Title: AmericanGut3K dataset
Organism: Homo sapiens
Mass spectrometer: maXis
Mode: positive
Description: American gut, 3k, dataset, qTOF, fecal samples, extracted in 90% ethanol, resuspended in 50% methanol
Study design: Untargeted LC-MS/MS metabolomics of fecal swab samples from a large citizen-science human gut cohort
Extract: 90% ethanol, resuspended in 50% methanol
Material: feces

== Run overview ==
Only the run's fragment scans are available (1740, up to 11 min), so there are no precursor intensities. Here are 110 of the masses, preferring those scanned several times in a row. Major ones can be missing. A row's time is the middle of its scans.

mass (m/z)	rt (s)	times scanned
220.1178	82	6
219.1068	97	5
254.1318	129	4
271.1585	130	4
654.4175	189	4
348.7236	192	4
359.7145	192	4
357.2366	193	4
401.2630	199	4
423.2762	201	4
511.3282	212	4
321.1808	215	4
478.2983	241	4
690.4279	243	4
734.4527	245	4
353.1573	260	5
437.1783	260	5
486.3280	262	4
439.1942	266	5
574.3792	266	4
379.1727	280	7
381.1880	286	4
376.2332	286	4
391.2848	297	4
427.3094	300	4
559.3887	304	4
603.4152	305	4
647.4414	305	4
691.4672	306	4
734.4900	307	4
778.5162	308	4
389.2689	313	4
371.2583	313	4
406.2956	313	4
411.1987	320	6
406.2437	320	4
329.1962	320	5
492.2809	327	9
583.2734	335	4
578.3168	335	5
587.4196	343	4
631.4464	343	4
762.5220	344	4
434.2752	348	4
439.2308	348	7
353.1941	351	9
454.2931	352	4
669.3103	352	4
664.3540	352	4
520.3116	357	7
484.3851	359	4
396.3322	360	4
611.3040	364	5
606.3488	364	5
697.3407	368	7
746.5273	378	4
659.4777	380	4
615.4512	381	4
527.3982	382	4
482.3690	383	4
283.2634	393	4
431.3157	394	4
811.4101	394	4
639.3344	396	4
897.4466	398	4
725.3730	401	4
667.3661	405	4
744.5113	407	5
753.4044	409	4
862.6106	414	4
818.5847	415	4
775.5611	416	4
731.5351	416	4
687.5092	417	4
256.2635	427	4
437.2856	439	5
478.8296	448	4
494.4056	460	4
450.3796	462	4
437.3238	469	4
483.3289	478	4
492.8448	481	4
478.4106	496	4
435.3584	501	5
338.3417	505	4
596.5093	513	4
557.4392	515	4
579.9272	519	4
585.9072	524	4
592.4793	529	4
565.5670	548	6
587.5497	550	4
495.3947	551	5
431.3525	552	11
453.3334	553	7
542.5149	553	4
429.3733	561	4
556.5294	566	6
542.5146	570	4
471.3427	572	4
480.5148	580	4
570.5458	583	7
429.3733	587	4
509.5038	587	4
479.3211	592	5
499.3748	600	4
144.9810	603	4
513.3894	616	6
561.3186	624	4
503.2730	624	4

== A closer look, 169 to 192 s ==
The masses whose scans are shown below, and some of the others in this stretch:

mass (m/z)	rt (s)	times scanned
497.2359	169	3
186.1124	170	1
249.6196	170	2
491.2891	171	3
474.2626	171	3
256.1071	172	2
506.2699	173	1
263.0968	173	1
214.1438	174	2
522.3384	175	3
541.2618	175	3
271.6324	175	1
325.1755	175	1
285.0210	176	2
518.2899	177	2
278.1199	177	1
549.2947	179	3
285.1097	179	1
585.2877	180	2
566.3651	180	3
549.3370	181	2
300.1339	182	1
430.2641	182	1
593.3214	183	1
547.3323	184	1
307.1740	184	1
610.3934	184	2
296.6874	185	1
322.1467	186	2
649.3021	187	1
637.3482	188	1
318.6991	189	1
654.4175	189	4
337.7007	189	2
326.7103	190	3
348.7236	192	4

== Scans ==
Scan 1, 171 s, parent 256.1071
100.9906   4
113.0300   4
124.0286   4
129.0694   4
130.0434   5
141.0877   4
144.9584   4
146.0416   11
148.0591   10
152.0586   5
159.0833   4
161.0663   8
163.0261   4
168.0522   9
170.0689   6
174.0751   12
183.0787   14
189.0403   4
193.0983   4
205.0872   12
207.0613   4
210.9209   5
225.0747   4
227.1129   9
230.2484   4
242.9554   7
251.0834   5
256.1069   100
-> Fragments with one fitting formula: 129.0694 C10H9+.

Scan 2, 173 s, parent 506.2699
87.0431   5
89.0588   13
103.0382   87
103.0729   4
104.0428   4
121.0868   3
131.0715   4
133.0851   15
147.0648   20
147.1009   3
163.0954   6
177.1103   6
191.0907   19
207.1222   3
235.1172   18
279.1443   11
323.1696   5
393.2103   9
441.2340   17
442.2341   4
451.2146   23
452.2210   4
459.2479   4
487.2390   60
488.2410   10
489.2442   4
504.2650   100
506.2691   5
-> Fragments with one fitting formula: 103.0382 C4H7O3+, 89.0588 C4H9O2+, 87.0431 C4H7O2+.

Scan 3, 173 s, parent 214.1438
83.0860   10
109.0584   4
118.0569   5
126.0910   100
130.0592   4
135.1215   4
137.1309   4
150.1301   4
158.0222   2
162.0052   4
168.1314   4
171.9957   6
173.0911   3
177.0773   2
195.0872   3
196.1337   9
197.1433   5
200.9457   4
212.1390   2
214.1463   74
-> Candidate ion formulas, none certain: C11H20NO3+, score 0.87. If right, neutral C11H19NO3, [M+H]+. If C11H20NO3+: assigned product ions: 196.1337 C11H18NO2+, 126.0910 C7H12NO+, 83.0860 C6H11+.

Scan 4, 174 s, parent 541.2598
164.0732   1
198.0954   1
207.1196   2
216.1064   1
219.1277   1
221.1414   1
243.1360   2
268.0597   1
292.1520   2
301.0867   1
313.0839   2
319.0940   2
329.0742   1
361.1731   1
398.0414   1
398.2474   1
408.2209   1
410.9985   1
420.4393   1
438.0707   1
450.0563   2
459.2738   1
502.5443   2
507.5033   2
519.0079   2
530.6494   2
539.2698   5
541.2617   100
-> Best ion formula, uncertain: C22H46KO12+. This scan alone may not settle the call.

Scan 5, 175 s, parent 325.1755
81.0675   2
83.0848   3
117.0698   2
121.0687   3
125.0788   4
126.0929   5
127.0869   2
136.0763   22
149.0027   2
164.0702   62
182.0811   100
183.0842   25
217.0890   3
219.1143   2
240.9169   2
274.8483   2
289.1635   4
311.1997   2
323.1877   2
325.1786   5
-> Best ion formula, uncertain: C16H25N2O5+. Another ion of the same compound would help confirm this. Confidence 0.66.
Peak formulas, by exact mass:
- 325.1786 C16H25N2O5+ (precursor)
- 182.0811 C9H12NO3+
- 164.0702 C9H10NO2+
- 136.0763 C8H10NO+

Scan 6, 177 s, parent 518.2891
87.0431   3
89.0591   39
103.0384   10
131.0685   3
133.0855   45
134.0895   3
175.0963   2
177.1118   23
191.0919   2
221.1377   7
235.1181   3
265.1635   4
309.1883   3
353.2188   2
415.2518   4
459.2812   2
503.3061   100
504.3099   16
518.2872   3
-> Fragments with one fitting formula: 103.0384 C4H7O3+, 89.0591 C4H9O2+. Commonly read as 89.0591 (polyethylene glycol unit), though other structures fit.

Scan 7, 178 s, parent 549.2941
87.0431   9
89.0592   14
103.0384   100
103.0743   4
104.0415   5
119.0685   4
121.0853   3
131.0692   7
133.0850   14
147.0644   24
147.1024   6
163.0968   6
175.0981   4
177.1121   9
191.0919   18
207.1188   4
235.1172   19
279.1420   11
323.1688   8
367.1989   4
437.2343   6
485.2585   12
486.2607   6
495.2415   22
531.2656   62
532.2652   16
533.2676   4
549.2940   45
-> Mass differences fit NH3 to 532.2652. Fragments with one fitting formula: 103.0384 C4H7O3+, 89.0592 C4H9O2+, 87.0431 C4H7O2+.

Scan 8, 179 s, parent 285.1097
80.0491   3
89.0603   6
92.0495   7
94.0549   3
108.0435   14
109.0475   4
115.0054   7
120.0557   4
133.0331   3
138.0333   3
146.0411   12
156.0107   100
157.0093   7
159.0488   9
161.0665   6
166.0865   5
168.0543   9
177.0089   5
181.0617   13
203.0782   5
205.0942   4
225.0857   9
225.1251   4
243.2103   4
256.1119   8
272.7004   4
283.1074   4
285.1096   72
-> Best ion formula, uncertain: C15H18NaO4+. This scan alone may not settle the call.

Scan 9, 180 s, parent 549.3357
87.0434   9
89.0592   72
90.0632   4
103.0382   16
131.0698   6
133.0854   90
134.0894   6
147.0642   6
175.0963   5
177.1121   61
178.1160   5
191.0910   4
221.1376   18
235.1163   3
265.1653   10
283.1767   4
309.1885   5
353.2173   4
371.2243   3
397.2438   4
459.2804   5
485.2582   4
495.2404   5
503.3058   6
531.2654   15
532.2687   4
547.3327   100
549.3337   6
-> Fragments with one fitting formula: 103.0382 C4H7O3+, 89.0592 C4H9O2+, 87.0434 C4H7O2+. Commonly read as 89.0592 (polyethylene glycol unit), though other structures fit.

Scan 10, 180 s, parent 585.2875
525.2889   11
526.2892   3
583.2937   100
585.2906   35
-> Best ion formula, uncertain: C24H50KO13+. This scan alone may not settle the call. Much of the strong signal is not assigned to this ion.

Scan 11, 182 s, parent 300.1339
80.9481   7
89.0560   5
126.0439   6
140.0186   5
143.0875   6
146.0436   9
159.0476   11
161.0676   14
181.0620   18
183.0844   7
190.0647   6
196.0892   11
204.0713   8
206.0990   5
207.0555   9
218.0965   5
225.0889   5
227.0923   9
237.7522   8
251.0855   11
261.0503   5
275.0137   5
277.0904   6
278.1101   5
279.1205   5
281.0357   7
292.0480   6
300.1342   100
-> The ion is C16H18N3O3+. This scan alone may not settle the call.

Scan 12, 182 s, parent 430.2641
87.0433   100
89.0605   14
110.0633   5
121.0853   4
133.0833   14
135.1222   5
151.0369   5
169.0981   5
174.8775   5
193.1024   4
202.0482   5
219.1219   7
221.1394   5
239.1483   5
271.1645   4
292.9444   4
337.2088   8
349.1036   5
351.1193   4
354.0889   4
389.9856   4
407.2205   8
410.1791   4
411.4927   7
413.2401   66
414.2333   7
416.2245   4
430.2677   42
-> Best ion formula, uncertain: C18H40NO10+. Another ion of the same compound would help confirm this. Confidence 0.77.
Peak formulas, by exact mass:
- 430.2677 C18H40NO10+ (precursor)
- 414.2333 C17H36NO10+ (loss of CH4)
- 239.1483 C10H23O6+
- 219.1219 C10H19O5+
- 89.0605 C4H9O2+
- 87.0433 C4H7O2+

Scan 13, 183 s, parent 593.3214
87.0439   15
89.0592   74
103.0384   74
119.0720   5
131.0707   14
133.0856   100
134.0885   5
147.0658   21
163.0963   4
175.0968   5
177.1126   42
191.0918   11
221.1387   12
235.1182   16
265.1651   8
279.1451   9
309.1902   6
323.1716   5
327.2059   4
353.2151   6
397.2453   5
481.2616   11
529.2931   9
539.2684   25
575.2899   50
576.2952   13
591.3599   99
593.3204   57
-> Fragments with one fitting formula: 131.0707 C6H11O3+, 103.0384 C4H7O3+, 89.0592 C4H9O2+, 87.0439 C4H7O2+. Commonly read as 89.0592 (polyethylene glycol unit), though other structures fit.

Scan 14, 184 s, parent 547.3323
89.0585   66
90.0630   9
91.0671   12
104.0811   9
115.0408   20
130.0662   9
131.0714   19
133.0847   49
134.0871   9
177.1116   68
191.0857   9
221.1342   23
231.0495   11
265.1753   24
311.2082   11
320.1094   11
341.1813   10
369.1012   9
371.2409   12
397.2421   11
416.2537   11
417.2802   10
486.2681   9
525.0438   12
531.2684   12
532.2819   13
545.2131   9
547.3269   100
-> Fragments with one fitting formula: 104.0811 C3H10N3O+, 89.0585 C4H9O2+. Commonly read as 89.0585 (polyethylene glycol unit), though other structures fit.

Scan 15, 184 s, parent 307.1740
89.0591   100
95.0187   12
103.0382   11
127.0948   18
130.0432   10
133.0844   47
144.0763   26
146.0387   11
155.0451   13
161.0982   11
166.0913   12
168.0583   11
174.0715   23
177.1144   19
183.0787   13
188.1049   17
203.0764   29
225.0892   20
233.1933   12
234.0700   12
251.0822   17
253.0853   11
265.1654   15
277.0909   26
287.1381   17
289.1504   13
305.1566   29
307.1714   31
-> Fragments with one fitting formula: 103.0382 C4H7O3+, 89.0591 C4H9O2+. Commonly read as 89.0591 (polyethylene glycol unit), though other structures fit.

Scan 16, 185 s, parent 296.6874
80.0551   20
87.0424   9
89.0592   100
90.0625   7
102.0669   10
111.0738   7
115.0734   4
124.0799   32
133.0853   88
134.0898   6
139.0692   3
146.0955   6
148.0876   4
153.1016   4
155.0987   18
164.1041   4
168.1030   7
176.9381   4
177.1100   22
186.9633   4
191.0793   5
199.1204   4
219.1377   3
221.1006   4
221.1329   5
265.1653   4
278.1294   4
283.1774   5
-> Fragments with one fitting formula: 89.0592 C4H9O2+. Commonly read as 89.0592 (polyethylene glycol unit), though other structures fit.

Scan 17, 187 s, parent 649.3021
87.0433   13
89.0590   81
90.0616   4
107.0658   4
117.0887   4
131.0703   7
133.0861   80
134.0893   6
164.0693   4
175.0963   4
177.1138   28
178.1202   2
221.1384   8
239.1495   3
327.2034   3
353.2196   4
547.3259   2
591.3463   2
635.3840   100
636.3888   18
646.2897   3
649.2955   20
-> Fragments with one fitting formula: 133.0861 C6H13O3+, 131.0703 C6H11O3+, 89.0590 C4H9O2+, 87.0433 C4H7O2+. Commonly read as 133.0861 (polyethylene glycol unit), 89.0590 (polyethylene glycol unit), though other structures fit.

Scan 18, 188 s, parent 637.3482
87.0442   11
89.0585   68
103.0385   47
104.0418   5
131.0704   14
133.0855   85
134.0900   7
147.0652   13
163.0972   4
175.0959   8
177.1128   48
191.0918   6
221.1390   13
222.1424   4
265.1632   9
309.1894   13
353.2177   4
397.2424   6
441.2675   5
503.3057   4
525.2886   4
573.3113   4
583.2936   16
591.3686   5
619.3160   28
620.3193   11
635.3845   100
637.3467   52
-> Fragments with one fitting formula: 131.0704 C6H11O3+, 103.0385 C4H7O3+, 89.0585 C4H9O2+, 87.0442 C4H7O2+. Commonly read as 89.0585 (polyethylene glycol unit), though other structures fit.

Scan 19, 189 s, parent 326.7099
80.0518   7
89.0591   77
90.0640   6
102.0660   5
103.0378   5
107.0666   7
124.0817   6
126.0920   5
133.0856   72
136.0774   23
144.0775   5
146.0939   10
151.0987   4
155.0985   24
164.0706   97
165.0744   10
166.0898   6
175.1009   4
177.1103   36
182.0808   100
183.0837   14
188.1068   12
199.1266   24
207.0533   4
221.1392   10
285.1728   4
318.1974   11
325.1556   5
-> Fragments with one fitting formula: 126.0920 C7H12NO+, 89.0591 C4H9O2+. Commonly read as 89.0591 (polyethylene glycol unit), though other structures fit.

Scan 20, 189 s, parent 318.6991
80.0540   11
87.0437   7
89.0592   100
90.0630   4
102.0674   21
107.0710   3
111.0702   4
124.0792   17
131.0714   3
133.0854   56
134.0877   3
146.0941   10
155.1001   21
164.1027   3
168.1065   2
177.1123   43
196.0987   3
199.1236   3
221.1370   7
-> Fragments with one fitting formula: 89.0592 C4H9O2+, 87.0437 C4H7O2+. Commonly read as 89.0592 (polyethylene glycol unit), though other structures fit.

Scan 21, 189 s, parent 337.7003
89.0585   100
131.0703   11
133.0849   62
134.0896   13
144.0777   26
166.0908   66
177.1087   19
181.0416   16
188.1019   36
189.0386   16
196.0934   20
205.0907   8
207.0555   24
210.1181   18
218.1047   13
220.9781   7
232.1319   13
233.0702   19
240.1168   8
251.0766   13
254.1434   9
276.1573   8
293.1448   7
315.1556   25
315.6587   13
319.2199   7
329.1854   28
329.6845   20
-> Fragments with one fitting formula: 131.0703 C6H11O3+, 89.0585 C4H9O2+. Commonly read as 89.0585 (polyethylene glycol unit), though other structures fit.

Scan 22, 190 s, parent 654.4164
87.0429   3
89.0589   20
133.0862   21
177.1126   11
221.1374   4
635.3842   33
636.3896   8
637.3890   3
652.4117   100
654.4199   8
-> [M+NH4]+ of C28H58O15; best candidate, uncertain: HO-PEG14-OH, OCCOCCOCCOCCOCCOCCOCCOCCOCCOCCOCCOCCOCCOCCO. What was isolated is the M+2 isotope of that ion. Confidence 0.66.

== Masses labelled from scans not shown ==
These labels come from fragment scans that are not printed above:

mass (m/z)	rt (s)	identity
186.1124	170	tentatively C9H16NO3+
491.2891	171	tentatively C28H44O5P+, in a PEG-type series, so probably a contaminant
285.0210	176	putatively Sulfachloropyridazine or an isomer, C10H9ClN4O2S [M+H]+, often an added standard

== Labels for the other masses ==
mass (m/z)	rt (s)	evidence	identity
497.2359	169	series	likely an ethoxylated polymer, in a series 44.026 Da apart in neutral mass
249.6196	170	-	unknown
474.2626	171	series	likely an ethoxylated polymer, in a series 44.026 Da apart in neutral mass
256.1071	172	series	likely an ethoxylated polymer, in a series 44.026 Da apart in neutral mass
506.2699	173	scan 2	unknown
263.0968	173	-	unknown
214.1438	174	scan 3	unknown
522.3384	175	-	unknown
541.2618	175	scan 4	tentatively C22H46KO12+, in a PEG-type series, so probably a contaminant
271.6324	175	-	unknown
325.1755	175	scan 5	tentatively C16H25N2O5+
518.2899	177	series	likely an ethoxylated polymer, in a series 44.026 Da apart in neutral mass
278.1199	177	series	likely an ethoxylated polymer, in a series 44.026 Da apart in neutral mass
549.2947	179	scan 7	unknown
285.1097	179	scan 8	tentatively C15H18NaO4+
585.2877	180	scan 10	tentatively C24H50KO13+ (the spectrum may be mixed), in a PEG-type series, so probably a contaminant
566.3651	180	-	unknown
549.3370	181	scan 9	unknown
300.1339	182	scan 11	probably C16H18N3O3+
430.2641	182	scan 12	tentatively C18H40NO10+, in a PEG-type series, so probably a contaminant
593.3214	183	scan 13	unknown
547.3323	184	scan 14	unknown
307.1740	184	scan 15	unknown
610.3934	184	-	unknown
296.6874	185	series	likely an ethoxylated polymer, in a series 44.026 Da apart in neutral mass
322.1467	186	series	likely an ethoxylated polymer, in a series 44.026 Da apart in neutral mass
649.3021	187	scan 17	unknown
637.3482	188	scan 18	unknown
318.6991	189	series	likely an ethoxylated polymer, in a series 44.026 Da apart in neutral mass
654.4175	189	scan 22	perhaps an isotope peak of C28H62NO15+
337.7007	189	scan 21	unknown
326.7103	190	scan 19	unknown
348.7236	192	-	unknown